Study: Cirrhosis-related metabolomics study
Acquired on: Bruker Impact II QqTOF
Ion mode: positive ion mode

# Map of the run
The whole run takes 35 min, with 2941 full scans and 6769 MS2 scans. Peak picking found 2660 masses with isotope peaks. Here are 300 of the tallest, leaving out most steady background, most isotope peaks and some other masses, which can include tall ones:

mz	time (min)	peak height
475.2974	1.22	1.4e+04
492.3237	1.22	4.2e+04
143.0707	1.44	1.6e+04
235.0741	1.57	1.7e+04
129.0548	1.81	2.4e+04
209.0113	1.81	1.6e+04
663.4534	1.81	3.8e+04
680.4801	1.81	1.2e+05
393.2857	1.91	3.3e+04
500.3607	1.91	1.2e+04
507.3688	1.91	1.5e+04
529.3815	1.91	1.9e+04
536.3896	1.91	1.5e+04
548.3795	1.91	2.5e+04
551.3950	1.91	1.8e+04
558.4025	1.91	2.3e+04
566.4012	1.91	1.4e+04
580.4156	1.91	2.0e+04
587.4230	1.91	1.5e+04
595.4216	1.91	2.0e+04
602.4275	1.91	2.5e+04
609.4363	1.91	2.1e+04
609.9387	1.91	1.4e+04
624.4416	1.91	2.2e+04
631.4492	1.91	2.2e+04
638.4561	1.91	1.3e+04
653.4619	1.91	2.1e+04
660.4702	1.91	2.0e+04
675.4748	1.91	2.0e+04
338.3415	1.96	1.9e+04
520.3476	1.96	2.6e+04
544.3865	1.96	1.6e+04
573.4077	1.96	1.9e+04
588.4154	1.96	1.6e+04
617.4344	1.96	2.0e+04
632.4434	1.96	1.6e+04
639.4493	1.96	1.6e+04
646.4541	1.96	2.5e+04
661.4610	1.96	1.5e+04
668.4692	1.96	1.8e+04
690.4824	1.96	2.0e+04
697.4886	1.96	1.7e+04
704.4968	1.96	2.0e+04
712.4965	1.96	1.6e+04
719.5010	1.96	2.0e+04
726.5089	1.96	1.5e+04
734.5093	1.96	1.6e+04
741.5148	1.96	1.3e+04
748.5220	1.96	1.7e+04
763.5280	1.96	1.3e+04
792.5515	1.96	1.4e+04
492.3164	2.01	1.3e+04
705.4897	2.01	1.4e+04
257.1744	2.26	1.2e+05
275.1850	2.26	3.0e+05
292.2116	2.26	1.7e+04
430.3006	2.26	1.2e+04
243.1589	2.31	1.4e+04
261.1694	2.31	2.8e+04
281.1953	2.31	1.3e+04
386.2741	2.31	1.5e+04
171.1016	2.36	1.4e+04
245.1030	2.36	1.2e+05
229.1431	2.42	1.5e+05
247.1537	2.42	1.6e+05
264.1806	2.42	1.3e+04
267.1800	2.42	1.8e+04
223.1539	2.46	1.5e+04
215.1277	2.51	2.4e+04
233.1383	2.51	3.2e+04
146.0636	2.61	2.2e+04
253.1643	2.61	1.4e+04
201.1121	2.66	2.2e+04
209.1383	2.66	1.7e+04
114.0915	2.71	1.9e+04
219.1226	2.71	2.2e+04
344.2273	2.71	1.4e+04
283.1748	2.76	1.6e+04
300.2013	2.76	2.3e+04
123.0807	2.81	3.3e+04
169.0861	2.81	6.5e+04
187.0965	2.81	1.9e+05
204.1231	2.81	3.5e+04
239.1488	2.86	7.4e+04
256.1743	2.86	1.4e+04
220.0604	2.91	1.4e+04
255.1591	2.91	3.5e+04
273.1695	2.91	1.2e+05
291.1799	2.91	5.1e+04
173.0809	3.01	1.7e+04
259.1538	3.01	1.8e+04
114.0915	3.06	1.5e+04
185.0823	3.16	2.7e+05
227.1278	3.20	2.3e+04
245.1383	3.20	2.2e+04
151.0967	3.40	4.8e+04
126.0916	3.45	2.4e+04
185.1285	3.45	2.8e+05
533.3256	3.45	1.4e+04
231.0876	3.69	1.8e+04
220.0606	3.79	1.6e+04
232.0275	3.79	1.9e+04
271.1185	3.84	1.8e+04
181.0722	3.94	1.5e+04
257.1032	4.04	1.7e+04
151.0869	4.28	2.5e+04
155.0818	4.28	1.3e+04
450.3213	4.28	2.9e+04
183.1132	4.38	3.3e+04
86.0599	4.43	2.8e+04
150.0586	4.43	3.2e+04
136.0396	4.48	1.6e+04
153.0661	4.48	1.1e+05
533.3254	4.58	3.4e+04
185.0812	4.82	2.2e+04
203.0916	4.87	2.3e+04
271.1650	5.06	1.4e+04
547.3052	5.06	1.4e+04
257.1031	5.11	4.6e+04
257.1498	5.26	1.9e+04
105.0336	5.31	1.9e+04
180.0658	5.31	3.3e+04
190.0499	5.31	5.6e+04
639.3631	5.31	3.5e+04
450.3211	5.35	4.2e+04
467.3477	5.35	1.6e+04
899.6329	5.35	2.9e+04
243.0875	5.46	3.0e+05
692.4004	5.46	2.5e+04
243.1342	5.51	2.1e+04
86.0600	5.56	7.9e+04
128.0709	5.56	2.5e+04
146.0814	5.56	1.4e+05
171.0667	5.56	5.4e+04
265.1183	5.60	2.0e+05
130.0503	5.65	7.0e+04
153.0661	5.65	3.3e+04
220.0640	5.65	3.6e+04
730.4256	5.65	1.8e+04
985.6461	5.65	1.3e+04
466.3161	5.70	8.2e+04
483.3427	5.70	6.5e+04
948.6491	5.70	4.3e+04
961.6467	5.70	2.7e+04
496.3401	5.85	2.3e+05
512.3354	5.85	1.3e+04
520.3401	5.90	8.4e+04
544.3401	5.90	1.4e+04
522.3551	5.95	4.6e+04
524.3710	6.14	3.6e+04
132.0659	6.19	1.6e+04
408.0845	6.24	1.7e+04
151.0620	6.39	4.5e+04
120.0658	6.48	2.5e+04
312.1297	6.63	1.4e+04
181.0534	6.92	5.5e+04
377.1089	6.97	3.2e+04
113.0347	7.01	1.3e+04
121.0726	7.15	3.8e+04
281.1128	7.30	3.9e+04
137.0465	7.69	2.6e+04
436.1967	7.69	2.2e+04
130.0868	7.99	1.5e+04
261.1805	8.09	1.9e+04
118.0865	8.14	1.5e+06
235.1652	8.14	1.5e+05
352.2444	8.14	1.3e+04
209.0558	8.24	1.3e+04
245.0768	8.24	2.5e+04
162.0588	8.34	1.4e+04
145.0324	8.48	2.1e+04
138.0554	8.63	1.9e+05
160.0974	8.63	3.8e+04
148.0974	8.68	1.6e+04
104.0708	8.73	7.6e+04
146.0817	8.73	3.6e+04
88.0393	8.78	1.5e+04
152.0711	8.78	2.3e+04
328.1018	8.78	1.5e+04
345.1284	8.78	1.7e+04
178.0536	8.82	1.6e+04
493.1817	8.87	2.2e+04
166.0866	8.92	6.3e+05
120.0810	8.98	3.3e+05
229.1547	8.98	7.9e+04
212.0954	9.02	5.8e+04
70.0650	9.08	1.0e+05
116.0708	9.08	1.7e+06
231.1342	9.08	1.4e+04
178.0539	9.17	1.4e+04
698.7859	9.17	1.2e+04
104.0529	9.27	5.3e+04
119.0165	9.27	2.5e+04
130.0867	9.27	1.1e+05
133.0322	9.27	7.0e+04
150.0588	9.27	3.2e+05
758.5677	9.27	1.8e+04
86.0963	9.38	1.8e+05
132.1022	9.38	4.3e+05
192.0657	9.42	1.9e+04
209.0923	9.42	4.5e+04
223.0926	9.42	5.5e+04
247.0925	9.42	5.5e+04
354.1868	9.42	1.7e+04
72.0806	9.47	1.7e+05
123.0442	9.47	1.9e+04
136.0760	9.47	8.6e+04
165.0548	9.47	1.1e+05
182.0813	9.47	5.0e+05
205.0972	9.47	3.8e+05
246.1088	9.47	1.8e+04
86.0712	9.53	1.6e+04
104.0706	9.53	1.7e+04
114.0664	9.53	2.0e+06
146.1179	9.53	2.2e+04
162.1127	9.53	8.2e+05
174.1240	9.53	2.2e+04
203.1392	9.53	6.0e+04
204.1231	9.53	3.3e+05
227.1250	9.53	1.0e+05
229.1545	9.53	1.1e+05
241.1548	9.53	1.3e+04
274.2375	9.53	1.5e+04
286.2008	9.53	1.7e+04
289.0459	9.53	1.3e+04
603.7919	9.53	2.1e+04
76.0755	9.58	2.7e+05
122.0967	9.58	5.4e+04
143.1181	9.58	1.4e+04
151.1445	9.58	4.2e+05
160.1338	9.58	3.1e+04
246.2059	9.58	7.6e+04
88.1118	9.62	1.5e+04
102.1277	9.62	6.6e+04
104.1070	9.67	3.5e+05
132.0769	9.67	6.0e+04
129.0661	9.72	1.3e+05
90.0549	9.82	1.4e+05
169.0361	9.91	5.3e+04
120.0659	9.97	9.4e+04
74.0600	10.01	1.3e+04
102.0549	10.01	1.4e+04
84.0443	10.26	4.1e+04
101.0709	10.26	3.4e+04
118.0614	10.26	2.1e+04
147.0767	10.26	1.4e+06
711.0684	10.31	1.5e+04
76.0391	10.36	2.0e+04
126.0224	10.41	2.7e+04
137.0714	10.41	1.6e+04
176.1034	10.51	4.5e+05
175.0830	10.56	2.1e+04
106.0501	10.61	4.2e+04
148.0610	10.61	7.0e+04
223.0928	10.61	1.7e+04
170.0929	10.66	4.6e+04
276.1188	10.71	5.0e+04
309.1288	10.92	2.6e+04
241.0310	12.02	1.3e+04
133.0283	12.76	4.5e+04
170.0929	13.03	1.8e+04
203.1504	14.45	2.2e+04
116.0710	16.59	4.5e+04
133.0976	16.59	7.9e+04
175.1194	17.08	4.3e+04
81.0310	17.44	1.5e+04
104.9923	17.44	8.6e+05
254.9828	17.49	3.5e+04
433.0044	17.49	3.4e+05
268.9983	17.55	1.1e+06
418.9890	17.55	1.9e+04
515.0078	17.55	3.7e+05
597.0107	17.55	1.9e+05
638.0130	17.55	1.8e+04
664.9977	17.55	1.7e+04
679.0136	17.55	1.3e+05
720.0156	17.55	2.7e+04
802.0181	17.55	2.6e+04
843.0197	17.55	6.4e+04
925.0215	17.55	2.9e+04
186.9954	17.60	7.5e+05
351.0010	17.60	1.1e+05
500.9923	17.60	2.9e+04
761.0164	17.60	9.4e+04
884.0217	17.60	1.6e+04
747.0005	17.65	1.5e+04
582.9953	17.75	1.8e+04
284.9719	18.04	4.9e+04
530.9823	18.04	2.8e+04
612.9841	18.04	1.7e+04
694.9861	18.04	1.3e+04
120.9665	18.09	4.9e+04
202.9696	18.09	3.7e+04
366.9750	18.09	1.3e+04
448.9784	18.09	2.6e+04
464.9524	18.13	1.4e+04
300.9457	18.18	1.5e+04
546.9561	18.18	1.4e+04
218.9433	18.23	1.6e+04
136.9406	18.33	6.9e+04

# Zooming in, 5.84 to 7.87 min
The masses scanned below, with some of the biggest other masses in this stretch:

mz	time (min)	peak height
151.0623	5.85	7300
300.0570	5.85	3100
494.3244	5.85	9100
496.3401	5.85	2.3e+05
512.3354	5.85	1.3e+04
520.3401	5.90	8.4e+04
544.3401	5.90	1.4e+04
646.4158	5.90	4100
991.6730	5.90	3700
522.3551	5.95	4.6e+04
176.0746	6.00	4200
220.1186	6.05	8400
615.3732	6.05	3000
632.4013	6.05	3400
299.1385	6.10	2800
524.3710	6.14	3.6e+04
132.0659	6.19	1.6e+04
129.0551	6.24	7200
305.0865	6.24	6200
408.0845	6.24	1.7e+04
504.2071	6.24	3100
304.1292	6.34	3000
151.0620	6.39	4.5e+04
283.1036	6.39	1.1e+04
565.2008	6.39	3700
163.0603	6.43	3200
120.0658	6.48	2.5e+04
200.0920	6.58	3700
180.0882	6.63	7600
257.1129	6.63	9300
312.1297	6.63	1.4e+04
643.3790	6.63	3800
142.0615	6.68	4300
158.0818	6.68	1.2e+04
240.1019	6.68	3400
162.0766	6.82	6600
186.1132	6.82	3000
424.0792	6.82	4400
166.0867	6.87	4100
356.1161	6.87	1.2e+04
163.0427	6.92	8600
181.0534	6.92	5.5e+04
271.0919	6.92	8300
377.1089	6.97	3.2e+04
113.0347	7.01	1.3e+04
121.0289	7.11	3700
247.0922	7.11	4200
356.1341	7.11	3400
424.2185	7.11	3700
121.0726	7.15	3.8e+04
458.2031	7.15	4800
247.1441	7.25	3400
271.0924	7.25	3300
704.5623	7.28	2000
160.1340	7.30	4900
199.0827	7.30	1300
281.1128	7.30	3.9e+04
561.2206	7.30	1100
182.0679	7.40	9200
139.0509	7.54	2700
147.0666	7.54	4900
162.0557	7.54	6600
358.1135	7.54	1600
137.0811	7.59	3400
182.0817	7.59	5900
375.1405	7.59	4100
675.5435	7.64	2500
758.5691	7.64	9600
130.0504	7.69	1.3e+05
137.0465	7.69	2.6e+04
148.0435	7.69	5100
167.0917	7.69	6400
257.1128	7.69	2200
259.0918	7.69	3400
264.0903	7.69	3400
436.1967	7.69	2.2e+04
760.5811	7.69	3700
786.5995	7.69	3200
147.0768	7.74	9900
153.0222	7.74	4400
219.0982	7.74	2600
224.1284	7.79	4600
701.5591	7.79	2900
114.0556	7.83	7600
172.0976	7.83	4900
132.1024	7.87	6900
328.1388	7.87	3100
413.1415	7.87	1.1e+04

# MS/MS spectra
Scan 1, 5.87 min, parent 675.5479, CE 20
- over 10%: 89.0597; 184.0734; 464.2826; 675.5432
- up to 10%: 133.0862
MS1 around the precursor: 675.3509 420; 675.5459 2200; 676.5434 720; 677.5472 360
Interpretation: Likely formula C37H75N2O6P ([M+H]+, ion C37H76N2O6P+). (p = 0.83).
Annotated peaks:
  184.0734 C5H15NO4P+
  675.5432 precursor

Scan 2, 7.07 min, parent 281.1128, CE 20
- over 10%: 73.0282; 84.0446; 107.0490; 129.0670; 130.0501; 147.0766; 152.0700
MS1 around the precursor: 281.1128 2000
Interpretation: Likely formula C13H16N2O5 ([M+H]+, ion C13H17N2O5+). (p = 0.99). Likely class: Carboxylic acids and derivatives.
Annotated peaks:
  73.0282 C3H5O2+
  84.0446 C4H6NO+
  107.0490 C7H7O+
  129.0670 C5H9N2O2+
  130.0501 C5H8NO3+
  147.0766 C5H11N2O3+
  152.0700 C8H10NO2+
Candidates for C13H16N2O5 [M+H]+, with the chance of each:
  NC(=O)CCC(NC(=O)Cc1ccc(O)cc1)C(=O)O (in silico) (0.21)
  3-hydroxyphenylacetoylglutamine, NC(=O)CCC(NC(=O)Cc1cccc(O)c1)C(=O)O (0.08)
  something else (0.71)

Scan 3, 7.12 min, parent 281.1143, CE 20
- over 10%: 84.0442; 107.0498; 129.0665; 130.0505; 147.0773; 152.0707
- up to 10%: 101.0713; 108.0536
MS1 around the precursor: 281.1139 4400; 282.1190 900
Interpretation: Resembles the [M+H]+ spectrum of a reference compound (NC(=O)CCC(NC(=O)CCc1ccccc1)C(=O)O, m/z 279.1339); the precursor differs by +O -CH2. Formula C13H16N2O5, [M+H]+.
Annotated peaks:
  84.0442 C4H6NO+
  101.0713 C4H9N2O+
  107.0498 C7H7O+
  129.0665 C5H9N2O2+
  130.0505 C5H8NO3+
  147.0773 C5H11N2O3+
  152.0707 C8H10NO2+

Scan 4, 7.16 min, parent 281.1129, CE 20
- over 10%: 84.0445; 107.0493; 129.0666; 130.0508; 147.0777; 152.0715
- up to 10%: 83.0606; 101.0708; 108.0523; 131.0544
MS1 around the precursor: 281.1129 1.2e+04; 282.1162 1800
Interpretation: Level 3: related to the [M+H]+ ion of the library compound, NC(=O)CCC(NC(=O)CCc1ccccc1)C(=O)O, with +O -CH2 (+1.9793 Da). So [M+H]+ of C13H16N2O5.
Annotated peaks:
  83.0606 C4H7N2+
  84.0445 C4H6NO+
  101.0708 C4H9N2O+
  107.0493 C7H7O+
  129.0666 C5H9N2O2+
  130.0508 C5H8NO3+
  147.0777 C5H11N2O3+
  152.0715 C8H10NO2+

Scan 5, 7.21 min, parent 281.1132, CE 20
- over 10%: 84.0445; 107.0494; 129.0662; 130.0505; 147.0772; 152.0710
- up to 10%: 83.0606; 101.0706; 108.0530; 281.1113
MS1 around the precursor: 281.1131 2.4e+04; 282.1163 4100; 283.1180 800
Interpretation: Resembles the [M+H]+ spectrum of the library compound (NC(=O)CCC(NC(=O)CCc1ccccc1)C(=O)O, m/z 279.1339); the precursor differs by +O -CH2. So [M+H]+ of C13H16N2O5.
Annotated peaks:
  83.0606 C4H7N2+
  84.0445 C4H6NO+
  101.0706 C4H9N2O+
  107.0494 C7H7O+
  129.0662 C5H9N2O2+
  130.0505 C5H8NO3+
  147.0772 C5H11N2O3+
  152.0710 C8H10NO2+
  281.1113 precursor

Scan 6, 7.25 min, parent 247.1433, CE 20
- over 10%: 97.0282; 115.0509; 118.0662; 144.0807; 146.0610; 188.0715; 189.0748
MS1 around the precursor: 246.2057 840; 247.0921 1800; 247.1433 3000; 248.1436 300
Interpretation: Ion formula C14H19N2O2+; adduct and structure open. (p = 1.00). Likely class: Carboxylic acids and derivatives.
Annotated peaks:
  97.0282 C5H5O2+
  115.0509 C4H7N2O2+
  118.0662 C8H8N+
  144.0807 C10H10N+
  146.0610 C9H8NO+
  188.0715 C11H10NO2+ loss of C3H9N

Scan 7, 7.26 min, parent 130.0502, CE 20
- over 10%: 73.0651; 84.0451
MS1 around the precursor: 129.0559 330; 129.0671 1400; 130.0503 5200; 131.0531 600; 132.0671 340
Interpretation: Ion formula C5H8NO3+; adduct and structure open. (p = 0.99).
Annotated peaks:
  84.0451 C4H6NO+ loss of CH2O2
Candidates for C5H7NO3 [M+H]+, with the chance of each:
  4-hydroxy-2,3-dihydro-1H-pyrrole-2-carboxylic acid, O=C(O)C1CC(O)=CN1 (0.05)
  Pyroglutamic acid, O=C1CCC(C(=O)O)N1 (0.05)
  1-formylazetidine-2-carboxylic acid, O=CN1CCC1C(=O)O (0.04)
  something else (0.86)

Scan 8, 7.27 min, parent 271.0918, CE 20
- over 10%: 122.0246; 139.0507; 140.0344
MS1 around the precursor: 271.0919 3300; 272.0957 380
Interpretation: Likely formula C11H14N2O6 ([M+H]+, ion C11H15N2O6+). (p = 0.85).
Annotated peaks:
  122.0246 C6H4NO2+
  139.0507 C6H7N2O2+
  140.0344 C6H6NO3+
Candidates for C11H14N2O6 [M+H]+, with the chance of each:
  1 Beta-ribofuranosylpyridin-4-one 3-carboxamide, NC(=O)c1cn(C2OC(CO)C(O)C2O)ccc1=O (0.42)
  NC(=O)c1cccn(C2OC(CO)C(O)C2O)c1=O (0.03)
  something else (0.55)

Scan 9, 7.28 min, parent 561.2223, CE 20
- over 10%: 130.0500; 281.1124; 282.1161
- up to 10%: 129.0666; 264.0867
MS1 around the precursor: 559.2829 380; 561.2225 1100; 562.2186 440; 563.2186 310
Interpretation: This mass peaks at the same time as that of scan 2, and the two masses fit one molecule, C13H16N2O5, as [M+H]+ there and [2M+H]+ here. The ion is then C26H33N4O10+.
Annotated peaks:
  129.0666 C5H9N2O2+
  130.0500 C5H8NO3+
  264.0867 C13H14NO5+

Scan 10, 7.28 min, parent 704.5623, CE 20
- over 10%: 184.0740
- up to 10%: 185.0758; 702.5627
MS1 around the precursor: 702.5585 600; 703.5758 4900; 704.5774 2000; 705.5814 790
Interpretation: Likely formula C39H78NO7P ([M+H]+, ion C39H79NO7P+). (p = 0.97) Likely class: Glycerophospholipids.

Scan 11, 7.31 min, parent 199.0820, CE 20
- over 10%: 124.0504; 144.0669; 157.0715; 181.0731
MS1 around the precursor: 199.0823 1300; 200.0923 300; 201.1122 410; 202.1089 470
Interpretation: Likely formula C7H10N4O3 ([M+H]+, ion C7H11N4O3+). (p = 0.97). Likely class: Organonitrogen compounds.
Annotated peaks:
  124.0504 C5H6N3O+ loss of C2H5NO2
  144.0669 C6H10NO3+ loss of CHN3
  157.0715 C5H9N4O2+ loss of C2H2O
  181.0731 C7H9N4O2+ loss of H2O

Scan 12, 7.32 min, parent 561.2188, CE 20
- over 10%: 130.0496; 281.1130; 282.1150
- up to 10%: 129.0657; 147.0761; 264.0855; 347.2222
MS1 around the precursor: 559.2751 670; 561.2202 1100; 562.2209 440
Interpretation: This mass peaks at the same time as that of scan 2, and the two masses fit one molecule, C13H16N2O5, as [M+H]+ there and [2M+H]+ here. That would make the ion C26H33N4O10+.
Annotated peaks:
  129.0657 C5H9N2O2+
  130.0496 C5H8NO3+
  147.0761 C5H11N2O3+

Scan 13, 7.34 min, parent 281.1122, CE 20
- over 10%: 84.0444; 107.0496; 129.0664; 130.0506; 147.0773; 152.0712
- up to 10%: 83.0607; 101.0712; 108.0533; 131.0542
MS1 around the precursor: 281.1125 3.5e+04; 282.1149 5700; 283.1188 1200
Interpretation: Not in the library, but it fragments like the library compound (NC(=O)CCC(NC(=O)CCc1ccccc1)C(=O)O) offset by +1.9793 = +O -CH2. So [M+H]+ of C13H16N2O5.
Annotated peaks:
  83.0607 C4H7N2+
  84.0444 C4H6NO+
  101.0712 C4H9N2O+
  107.0496 C7H7O+
  129.0664 C5H9N2O2+
  130.0506 C5H8NO3+
  147.0773 C5H11N2O3+
  152.0712 C8H10NO2+

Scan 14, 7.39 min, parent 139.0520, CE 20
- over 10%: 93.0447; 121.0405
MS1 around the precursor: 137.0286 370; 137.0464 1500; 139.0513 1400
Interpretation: [M+H]+ of C6H6N2O2; best candidate, uncertain: Urocanic acid, O=C(O)C=Cc1cnc[nH]1. (p = 0.56).
Annotated peaks:
  93.0447 C5H5N2+ loss of CH2O2
  121.0405 C6H5N2O+ loss of H2O
Candidates for C6H6N2O2 [M+H]+, with the chance of each:
  Urocanic acid, O=C(O)C=Cc1cnc[nH]1 (0.56)
  1H-1,4-diazepine-2-carboxylic acid, O=C(O)C1=CN=CC=CN1 (0.08)
  something else (0.36)

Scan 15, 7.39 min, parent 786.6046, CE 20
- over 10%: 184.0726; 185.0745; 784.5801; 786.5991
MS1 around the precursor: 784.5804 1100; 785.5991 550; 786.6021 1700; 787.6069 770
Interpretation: Ion formula C44H85NO8P+; adduct and structure open. (p = 0.98). Likely class: Glycerophospholipids. This scan alone may not settle the call.
Annotated peaks:
  184.0726 C5H15NO4P+
  786.5991 precursor

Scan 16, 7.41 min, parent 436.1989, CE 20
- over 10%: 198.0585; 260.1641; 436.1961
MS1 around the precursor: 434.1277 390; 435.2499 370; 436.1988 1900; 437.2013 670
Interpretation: Likely Propranolol glucuronide, CC(C)NCC(COc1cccc2ccccc12)OC1OC(C(=O)O)C(O)C(O)C1O or a close isomer (C22H29NO8, [M+H]+). This scan alone may not settle the call. (p = 0.73).
Annotated peaks:
  260.1641 C16H22NO2+
  436.1961 precursor

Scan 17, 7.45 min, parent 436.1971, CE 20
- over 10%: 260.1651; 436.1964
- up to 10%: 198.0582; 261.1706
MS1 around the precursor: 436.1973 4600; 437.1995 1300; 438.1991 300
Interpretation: Likely Propranolol glucuronide, CC(C)NCC(COc1cccc2ccccc12)OC1OC(C(=O)O)C(O)C(O)C1O or a close isomer (C22H29NO8, [M+H]+). This scan alone may not settle the call. (p = 0.73).
Annotated peaks:
  260.1651 C16H22NO2+
  436.1964 precursor

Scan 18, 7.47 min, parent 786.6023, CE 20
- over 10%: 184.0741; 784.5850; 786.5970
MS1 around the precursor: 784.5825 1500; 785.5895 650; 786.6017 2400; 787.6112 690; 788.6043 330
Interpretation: Ion formula C44H85NO8P+; adduct and structure open. (p = 0.97) Likely class: Glycerophospholipids. This scan alone may not settle the call.

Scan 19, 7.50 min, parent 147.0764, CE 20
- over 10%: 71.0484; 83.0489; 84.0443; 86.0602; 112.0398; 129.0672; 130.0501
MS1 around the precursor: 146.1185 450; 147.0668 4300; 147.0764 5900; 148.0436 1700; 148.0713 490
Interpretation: This mass peaks at the same time as that of scan 7, and together they fit one molecule, C5H7NO3, as [M+H]+ there and [M+NH4]+ here. So this ion is probably C5H11N2O3+.
Annotated peaks:
  71.0484 C4H7O+ loss of CH4N2O2
  84.0443 C4H6NO+ loss of CH5NO2
  86.0602 C4H8NO+ loss of CH3NO2
  112.0398 C5H6NO2+ loss of H2O + NH3
  129.0672 C5H9N2O2+ loss of H2O
  130.0501 C5H8NO3+ loss of NH3
Candidates for C5H10N2O3 [M+H]+, with the chance of each:
  Glutamine, NC(=O)CCC(N)C(=O)O (0.29)
  something else (0.71)

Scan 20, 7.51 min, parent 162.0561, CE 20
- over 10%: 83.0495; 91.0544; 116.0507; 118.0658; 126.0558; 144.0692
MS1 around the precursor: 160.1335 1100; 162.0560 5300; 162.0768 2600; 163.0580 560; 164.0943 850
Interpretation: Likely formula C9H7NO2 ([M+H]+, ion C9H8NO2+).

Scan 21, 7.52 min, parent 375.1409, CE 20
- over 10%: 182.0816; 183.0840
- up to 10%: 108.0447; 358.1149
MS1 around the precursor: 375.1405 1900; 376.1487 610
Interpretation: [M+NH4]+ of C15H19NO9; a weak lead is COc1cc(NC(C)=O)ccc1OC1OC(C(=O)O)C(O)C(O)C1O or something close to it. (p = 0.63). Likely class: Organooxygen compounds.
Annotated peaks:
  108.0447 C6H6NO+
  182.0816 C9H12NO3+

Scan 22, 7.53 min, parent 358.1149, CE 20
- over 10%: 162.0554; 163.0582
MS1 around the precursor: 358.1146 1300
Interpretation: Comes out with scan 21, and together they fit one molecule, C15H19NO9, as [M+NH4]+ there and [M+H]+ here. That would make the ion C15H20NO9+.
Annotated peaks:
  162.0554 C9H8NO2+

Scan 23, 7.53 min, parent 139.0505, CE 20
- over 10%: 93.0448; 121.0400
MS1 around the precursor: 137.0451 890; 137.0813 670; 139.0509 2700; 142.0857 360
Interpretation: [M+H]+ of C6H6N2O2; best candidate, uncertain: Urocanic acid, O=C(O)C=Cc1cnc[nH]1. (p = 0.56).
Annotated peaks:
  93.0448 C5H5N2+ loss of CH2O2
  121.0400 C6H5N2O+ loss of H2O
Candidates for C6H6N2O2 [M+H]+, with the chance of each:
  Urocanic acid, O=C(O)C=Cc1cnc[nH]1 (0.56)
  1H-1,4-diazepine-2-carboxylic acid, O=C(O)C1=CN=CC=CN1 (0.08)
  something else (0.36)

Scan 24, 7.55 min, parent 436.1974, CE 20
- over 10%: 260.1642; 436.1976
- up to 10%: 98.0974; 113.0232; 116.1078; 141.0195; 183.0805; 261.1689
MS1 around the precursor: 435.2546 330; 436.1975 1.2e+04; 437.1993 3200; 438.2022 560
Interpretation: Likely Propranolol glucuronide, CC(C)NCC(COc1cccc2ccccc12)OC1OC(C(=O)O)C(O)C(O)C1O or a close isomer (C22H29NO8, [M+H]+). (p = 0.78).
Annotated peaks:
  98.0974 C6H12N+
  113.0232 C5H5O3+
  116.1078 C6H14NO+
  141.0195 C6H5O4+
  183.0805 C13H11O+
  260.1642 C16H22NO2+
  436.1976 precursor

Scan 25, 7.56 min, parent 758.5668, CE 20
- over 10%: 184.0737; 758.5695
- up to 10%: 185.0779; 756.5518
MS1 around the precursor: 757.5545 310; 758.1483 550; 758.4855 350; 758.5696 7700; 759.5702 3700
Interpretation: [M+H]+ of PC 34:2, C42H80NO8P. (p = 0.97).
Annotated peaks:
  184.0737 C5H15NO4P+
  758.5695 precursor

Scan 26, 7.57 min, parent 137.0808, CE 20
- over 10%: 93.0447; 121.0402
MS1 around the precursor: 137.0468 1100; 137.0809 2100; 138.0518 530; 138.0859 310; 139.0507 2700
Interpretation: Ion formula C5H13O4+; adduct and structure open. This scan alone may not settle the call. Much of the strong signal is not assigned to this ion.

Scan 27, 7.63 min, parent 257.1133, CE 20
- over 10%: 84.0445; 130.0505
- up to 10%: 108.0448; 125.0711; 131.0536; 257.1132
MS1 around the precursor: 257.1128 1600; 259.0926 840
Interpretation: Tentative composition C11H17N2O5+. (p = 0.82). Likely class: Carboxylic acids and derivatives.
Annotated peaks:
  84.0445 C4H6NO+
  130.0505 C5H8NO3+
  257.1132 precursor

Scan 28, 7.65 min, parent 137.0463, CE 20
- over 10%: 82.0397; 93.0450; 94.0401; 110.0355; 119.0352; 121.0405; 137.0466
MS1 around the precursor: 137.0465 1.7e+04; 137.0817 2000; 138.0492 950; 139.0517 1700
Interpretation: Likely formula C5H4N4O ([M+H]+, ion C5H5N4O+).

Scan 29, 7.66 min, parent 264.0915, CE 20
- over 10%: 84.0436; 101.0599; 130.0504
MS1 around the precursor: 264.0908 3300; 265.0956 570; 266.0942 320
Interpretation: Likely formula C10H17NO5S ([M+H]+, ion C10H18NO5S+). (p = 0.71). Likely class: Carboxylic acids and derivatives.
Annotated peaks:
  84.0436 C4H6NO+
  101.0599 C5H9O2+
  130.0504 C5H8NO3+

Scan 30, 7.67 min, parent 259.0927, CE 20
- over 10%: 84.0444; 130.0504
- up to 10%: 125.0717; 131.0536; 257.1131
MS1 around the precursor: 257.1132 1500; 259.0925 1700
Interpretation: This mass peaks at the same time as that of scan 7, and together they fit one molecule, C5H7NO3, as [M+H]+ there and [2M+H]+ here. So this ion is probably C10H15N2O6+.
Annotated peaks:
  84.0444 C4H6NO+
  130.0504 C5H8NO3+

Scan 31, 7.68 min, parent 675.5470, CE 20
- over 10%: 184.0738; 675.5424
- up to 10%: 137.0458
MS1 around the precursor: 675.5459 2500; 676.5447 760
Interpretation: Likely formula C37H75N2O6P ([M+H]+, ion C37H76N2O6P+). This scan alone may not settle the call. (p = 0.89).
Annotated peaks:
  184.0738 C5H15NO4P+
  675.5424 precursor

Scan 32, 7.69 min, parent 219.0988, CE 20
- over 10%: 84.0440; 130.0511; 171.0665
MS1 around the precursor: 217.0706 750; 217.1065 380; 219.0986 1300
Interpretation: Tentative composition C8H15N2O5+. (p = 0.68).
Annotated peaks:
  84.0440 C4H6NO+
  130.0511 C5H8NO3+ loss of C3H7NO2
Candidates for C8H14N2O5 [M+H]+, with the chance of each:
  Alanine glutamate, CC(N)C(=O)NC(CCC(=O)O)C(=O)O (0.11)
  CC(NC(=O)CCC(N)C(=O)O)C(=O)O (0.09)
  something else (0.80)

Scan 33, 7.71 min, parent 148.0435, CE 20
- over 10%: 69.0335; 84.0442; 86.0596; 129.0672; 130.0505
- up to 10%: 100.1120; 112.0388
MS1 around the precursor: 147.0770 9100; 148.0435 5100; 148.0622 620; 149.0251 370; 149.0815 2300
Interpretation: Likely formula C5H9NO2S ([M+H]+, ion C5H10NO2S+). (p = 0.81). Likely class: Carboxylic acids and derivatives. This scan alone may not settle the call.
Annotated peaks:
  69.0335 C4H5O+ loss of CH5NOS
  84.0442 C4H6NO+ loss of CH4OS
  86.0596 C4H8NO+ loss of CH2OS
  112.0388 C5H6NO2+

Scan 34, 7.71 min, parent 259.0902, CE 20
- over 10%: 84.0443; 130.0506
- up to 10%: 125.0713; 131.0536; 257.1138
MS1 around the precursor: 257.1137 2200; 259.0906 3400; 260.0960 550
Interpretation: This mass peaks at the same time as that of scan 7, and together they fit one molecule, C5H7NO3, as [M+H]+ there and [2M+H]+ here. The ion is then C10H15N2O6+.
Annotated peaks:
  84.0443 C4H6NO+
  130.0506 C5H8NO3+

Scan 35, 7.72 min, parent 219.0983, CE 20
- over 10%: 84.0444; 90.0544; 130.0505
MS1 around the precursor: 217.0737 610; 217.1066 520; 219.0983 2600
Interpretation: Likely formula C8H14N2O5 ([M+H]+, ion C8H15N2O5+). (p = 0.96). Likely class: Carboxylic acids and derivatives.
Annotated peaks:
  84.0444 C4H6NO+
  90.0544 C3H8NO2+
  130.0505 C5H8NO3+ loss of C3H7NO2
Candidates for C8H14N2O5 [M+H]+, with the chance of each:
  CC(NC(=O)CCC(N)C(=O)O)C(=O)O (0.32)
  something else (0.68)

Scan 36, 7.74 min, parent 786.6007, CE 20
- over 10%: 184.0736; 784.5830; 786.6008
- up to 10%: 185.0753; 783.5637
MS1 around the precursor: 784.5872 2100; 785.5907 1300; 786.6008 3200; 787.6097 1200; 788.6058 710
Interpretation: Ion formula C44H85NO8P+; adduct and structure open. (p = 0.94). Likely class: Glycerophospholipids. This scan alone may not settle the call.
Annotated peaks:
  184.0736 C5H15NO4P+
  786.6008 precursor

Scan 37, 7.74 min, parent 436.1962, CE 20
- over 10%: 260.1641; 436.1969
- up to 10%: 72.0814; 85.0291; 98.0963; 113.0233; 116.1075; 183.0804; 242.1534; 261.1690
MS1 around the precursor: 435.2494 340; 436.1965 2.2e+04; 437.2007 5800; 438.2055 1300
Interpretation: Likely Propranolol glucuronide, CC(C)NCC(COc1cccc2ccccc12)OC1OC(C(=O)O)C(O)C(O)C1O or a close isomer (C22H29NO8, [M+H]+). (p = 0.71).
Annotated peaks:
  98.0963 C6H12N+
  116.1075 C6H14NO+
  183.0804 C13H11O+
  260.1641 C16H22NO2+
  436.1969 precursor

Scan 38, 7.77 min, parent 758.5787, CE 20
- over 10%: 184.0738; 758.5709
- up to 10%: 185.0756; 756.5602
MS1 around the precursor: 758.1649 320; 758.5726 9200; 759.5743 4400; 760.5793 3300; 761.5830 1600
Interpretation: [M+H]+ of PC 34:2, C42H80NO8P. (p = 0.96).
Annotated peaks:
  184.0738 C5H15NO4P+
  758.5709 precursor

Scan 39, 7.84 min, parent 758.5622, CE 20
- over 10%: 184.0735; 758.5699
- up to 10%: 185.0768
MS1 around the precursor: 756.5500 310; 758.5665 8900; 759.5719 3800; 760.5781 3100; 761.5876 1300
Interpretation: Probably PC 34:2, C42H80NO8P, as [M+H]+. This scan alone may not settle the call. (p = 0.89).
Annotated peaks:
  184.0735 C5H15NO4P+
  758.5699 precursor

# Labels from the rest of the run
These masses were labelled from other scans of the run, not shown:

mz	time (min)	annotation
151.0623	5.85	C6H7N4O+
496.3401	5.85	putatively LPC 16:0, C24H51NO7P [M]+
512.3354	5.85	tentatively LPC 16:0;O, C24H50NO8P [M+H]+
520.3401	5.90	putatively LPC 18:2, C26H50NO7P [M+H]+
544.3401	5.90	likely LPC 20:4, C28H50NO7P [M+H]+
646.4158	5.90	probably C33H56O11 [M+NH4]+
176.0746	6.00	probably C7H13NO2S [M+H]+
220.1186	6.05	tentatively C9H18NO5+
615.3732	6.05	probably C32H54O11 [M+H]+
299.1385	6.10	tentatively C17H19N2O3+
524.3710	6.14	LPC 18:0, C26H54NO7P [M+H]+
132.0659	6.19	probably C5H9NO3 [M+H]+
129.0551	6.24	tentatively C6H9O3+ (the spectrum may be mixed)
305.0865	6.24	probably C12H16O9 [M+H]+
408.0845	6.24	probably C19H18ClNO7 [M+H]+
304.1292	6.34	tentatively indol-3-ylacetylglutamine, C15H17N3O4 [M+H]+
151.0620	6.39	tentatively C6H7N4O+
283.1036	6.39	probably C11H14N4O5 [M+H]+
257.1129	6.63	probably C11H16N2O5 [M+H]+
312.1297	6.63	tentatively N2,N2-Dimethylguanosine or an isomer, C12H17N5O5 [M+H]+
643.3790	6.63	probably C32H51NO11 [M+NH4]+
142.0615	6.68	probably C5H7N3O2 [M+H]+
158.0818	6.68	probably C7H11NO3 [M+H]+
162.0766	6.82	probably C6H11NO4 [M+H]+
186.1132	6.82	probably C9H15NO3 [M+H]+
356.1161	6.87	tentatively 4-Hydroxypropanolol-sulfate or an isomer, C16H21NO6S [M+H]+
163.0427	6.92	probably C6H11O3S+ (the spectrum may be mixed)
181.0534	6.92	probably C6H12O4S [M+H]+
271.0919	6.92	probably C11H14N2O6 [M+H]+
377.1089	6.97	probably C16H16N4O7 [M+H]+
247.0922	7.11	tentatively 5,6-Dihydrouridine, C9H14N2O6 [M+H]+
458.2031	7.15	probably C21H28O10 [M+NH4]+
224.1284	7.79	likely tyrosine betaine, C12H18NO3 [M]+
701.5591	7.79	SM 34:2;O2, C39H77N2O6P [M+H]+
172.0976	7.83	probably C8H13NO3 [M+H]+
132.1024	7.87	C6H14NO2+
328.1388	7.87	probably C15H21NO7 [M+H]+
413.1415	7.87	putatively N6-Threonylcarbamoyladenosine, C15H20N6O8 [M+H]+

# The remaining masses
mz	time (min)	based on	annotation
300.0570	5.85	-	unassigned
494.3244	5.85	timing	probably [M+H-H2O]+ of the molecule that gives 512.3354 (tentatively LPC 16:0;O)
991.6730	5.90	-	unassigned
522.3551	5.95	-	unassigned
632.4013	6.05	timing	probably [M+NH4]+ of the molecule that gives 615.3732 (C32H54O11)
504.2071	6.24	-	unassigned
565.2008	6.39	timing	probably [2M+H]+ of the molecule that gives 283.1036 (C11H14N4O5)
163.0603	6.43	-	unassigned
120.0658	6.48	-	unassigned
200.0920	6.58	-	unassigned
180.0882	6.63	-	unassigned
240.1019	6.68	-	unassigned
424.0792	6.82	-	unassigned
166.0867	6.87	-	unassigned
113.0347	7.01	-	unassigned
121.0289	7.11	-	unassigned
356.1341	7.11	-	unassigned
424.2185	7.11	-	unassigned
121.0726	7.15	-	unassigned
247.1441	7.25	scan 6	C14H19N2O2+
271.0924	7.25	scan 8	probably C11H14N2O6 [M+H]+
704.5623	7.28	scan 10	probably C39H78NO7P [M+H]+
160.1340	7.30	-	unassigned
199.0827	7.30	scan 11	probably C7H10N4O3 [M+H]+
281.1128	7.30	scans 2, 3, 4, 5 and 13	probably C13H16N2O5 [M+H]+
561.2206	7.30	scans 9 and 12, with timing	probably [2M+H]+ of the molecule that gives 281.1128 (C13H16N2O5)
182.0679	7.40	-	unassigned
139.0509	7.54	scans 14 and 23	tentatively Urocanic acid, C6H6N2O2 [M+H]+
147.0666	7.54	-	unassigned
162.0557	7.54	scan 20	probably C9H7NO2 [M+H]+
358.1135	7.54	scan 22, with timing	probably [M+H]+ of the molecule that gives 375.1405 (tentatively COc1cc(NC(C)=O)ccc1OC1OC(C(=O)O)C(O)C(O)C1O or an isomer)
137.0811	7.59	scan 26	probably C5H13O4+ (the spectrum may be mixed)
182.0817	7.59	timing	probably an in-source fragment of the molecule that gives 375.1405 (tentatively COc1cc(NC(C)=O)ccc1OC1OC(C(=O)O)C(O)C(O)C1O or an isomer)
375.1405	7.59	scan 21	tentatively COc1cc(NC(C)=O)ccc1OC1OC(C(=O)O)C(O)C(O)C1O or an isomer, C15H19NO9 [M+NH4]+
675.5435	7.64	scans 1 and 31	probably C37H75N2O6P [M+H]+
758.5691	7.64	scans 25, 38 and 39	PC 34:2, C42H80NO8P [M+H]+
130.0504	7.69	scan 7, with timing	probably [M+H-NH3]+ of the molecule that gives 147.0768 (C5H10N2O3)
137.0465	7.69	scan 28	probably C5H4N4O [M+H]+
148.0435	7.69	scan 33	probably C5H9NO2S [M+H]+
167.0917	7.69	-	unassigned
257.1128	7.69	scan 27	tentatively C11H17N2O5+
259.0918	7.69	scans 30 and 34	C10H15N2O6+
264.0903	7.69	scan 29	probably C10H17NO5S [M+H]+
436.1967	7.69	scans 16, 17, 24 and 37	likely Propranolol glucuronide or an isomer, C22H29NO8 [M+H]+
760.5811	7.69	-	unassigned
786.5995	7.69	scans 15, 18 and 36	probably C44H85NO8P+
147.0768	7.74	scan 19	probably C5H10N2O3 [M+H]+
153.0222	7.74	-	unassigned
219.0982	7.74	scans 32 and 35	probably C8H14N2O5 [M+H]+
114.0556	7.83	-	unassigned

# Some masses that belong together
- At 5.85 min, 2 masses probably come from one molecule, tentatively LPC 16:0;O (C24H50NO8P): 512.3354 [M+H]+ and 494.3244 [M+H-H2O]+.
- At 6.05 min, 2 masses probably come from one molecule, C32H54O11: 615.3732 [M+H]+ and 632.4013 [M+NH4]+.
- At 6.39 min, 2 masses probably come from one molecule, C11H14N4O5: 283.1036 [M+H]+ and 565.2008 [2M+H]+.
- At 7.30 min, 2 masses probably come from one molecule, C13H16N2O5: 281.1128 [M+H]+ and 561.2206 [2M+H]+.
- At 7.59 min, 3 masses probably come from one molecule, tentatively COc1cc(NC(C)=O)ccc1OC1OC(C(=O)O)C(O)C(O)C1O or an isomer (C15H19NO9): 375.1405 [M+NH4]+, 358.1135 [M+H]+ and 182.0817 fragment.
- At 7.74 min, 2 masses probably come from one molecule, C5H10N2O3: 147.0768 [M+H]+ and 130.0504 [M+H-NH3]+.